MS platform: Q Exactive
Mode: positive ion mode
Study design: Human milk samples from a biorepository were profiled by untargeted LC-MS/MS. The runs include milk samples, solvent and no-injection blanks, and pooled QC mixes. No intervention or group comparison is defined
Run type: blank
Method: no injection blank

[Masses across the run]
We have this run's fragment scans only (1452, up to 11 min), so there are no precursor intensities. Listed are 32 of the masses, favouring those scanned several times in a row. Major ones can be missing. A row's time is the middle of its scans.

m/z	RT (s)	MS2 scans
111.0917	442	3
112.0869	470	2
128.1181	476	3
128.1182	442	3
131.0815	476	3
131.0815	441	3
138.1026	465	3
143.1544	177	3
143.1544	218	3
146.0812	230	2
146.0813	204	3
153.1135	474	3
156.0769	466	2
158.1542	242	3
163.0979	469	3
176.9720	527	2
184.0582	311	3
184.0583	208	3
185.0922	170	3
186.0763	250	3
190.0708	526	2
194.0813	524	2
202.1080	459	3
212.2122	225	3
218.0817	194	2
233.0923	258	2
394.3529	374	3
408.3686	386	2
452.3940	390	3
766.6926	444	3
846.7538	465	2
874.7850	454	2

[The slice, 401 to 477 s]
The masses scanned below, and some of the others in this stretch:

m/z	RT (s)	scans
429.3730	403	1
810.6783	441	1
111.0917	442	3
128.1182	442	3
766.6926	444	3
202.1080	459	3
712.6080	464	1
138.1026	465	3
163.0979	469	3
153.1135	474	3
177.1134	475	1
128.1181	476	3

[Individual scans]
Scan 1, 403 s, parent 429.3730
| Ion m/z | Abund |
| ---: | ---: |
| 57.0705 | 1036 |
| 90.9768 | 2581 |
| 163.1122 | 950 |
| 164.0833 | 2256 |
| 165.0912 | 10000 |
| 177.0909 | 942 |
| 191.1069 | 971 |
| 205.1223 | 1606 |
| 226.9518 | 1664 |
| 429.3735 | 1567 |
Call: Ion C29H49O2+, likely [M+H]+ of C29H48O2; structure open. (p = 0.76).
Peaks: 429.3735 C29H49O2+ (precursor) | 205.1223 C13H17O2+ | 191.1069 C12H15O2+ | 177.0909 C11H13O2+ | 165.0912 C10H13O2+ | 164.0833 C10H12O2+• | 163.1122 C11H15O+ | 57.0705 C4H9+
Candidates, with the chance of each: 0.13 Cc1c(C)c2c(c(C)c1O)CCC(C)(C=CCC(C)CCCC(C)CCCC(C)C)O2 as [M+H]+ | 0.07 Cc1c(C)c2c(c(C)c1O)CCC(C)(CCCC(C)CCCC(C)CCCC(C)(C)O)O2 as [M+H-H2O]+ | 0.04 13-hydroxy-alpha-tocopherol, Cc1c(C)c2c(c(C)c1O)CCC(C)(CCCC(C)CCCC(C)CCCC(C)CO)O2 as [M+H-H2O]+ | 0.76 not listed

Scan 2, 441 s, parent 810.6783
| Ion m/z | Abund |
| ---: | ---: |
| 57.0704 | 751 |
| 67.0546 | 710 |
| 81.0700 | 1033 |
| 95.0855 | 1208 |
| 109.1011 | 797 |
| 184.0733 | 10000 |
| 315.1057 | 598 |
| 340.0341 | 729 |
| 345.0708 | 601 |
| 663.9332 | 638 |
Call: Small ions: 109.1011 C8H13+, 95.0855 C7H11+, 81.0700 C6H9+, 67.0546 C5H7+, 57.0704 C4H9+.

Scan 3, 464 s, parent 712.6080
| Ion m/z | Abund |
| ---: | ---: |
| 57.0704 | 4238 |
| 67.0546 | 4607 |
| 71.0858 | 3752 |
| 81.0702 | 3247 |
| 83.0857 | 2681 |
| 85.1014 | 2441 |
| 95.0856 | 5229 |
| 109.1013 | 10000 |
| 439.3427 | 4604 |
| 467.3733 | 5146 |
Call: Tentative composition C42H82NO7+.
Peaks: 467.3733 C28H51O5+ | 439.3427 C26H47O5+ | 109.1013 C8H13+ | 95.0856 C7H11+ | 85.1014 C6H13+ | 83.0857 C6H11+ | 81.0702 C6H9+ | 71.0858 C5H11+ | 67.0546 C5H7+ | 57.0704 C4H9+

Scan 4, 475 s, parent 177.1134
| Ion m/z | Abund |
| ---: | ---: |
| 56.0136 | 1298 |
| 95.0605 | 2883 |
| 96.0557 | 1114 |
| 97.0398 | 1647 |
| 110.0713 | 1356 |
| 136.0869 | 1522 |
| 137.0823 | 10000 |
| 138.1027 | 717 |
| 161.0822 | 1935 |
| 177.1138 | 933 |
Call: Tentative composition C9H13N4+. The call may need more than this one scan. (p = 0.70).
Peaks: 177.1138 C9H13N4+ (precursor) | 161.0822 C8H9N4+ | 138.1027 C7H12N3+ | 137.0823 C6H9N4+ | 136.0869 C7H10N3+ | 110.0713 C5H8N3+ | 96.0557 C4H6N3+ | 95.0605 C5H7N2+

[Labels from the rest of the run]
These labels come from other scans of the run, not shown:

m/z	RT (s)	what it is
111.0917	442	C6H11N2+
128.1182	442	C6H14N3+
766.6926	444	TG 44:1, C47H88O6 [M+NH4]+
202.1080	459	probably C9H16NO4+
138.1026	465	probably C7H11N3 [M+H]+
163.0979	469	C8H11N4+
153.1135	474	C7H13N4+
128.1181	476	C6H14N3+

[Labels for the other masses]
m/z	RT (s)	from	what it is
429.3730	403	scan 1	probably C29H48O2 [M+H]+
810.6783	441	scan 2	unassigned
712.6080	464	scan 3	tentatively C42H82NO7+
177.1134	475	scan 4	tentatively C9H13N4+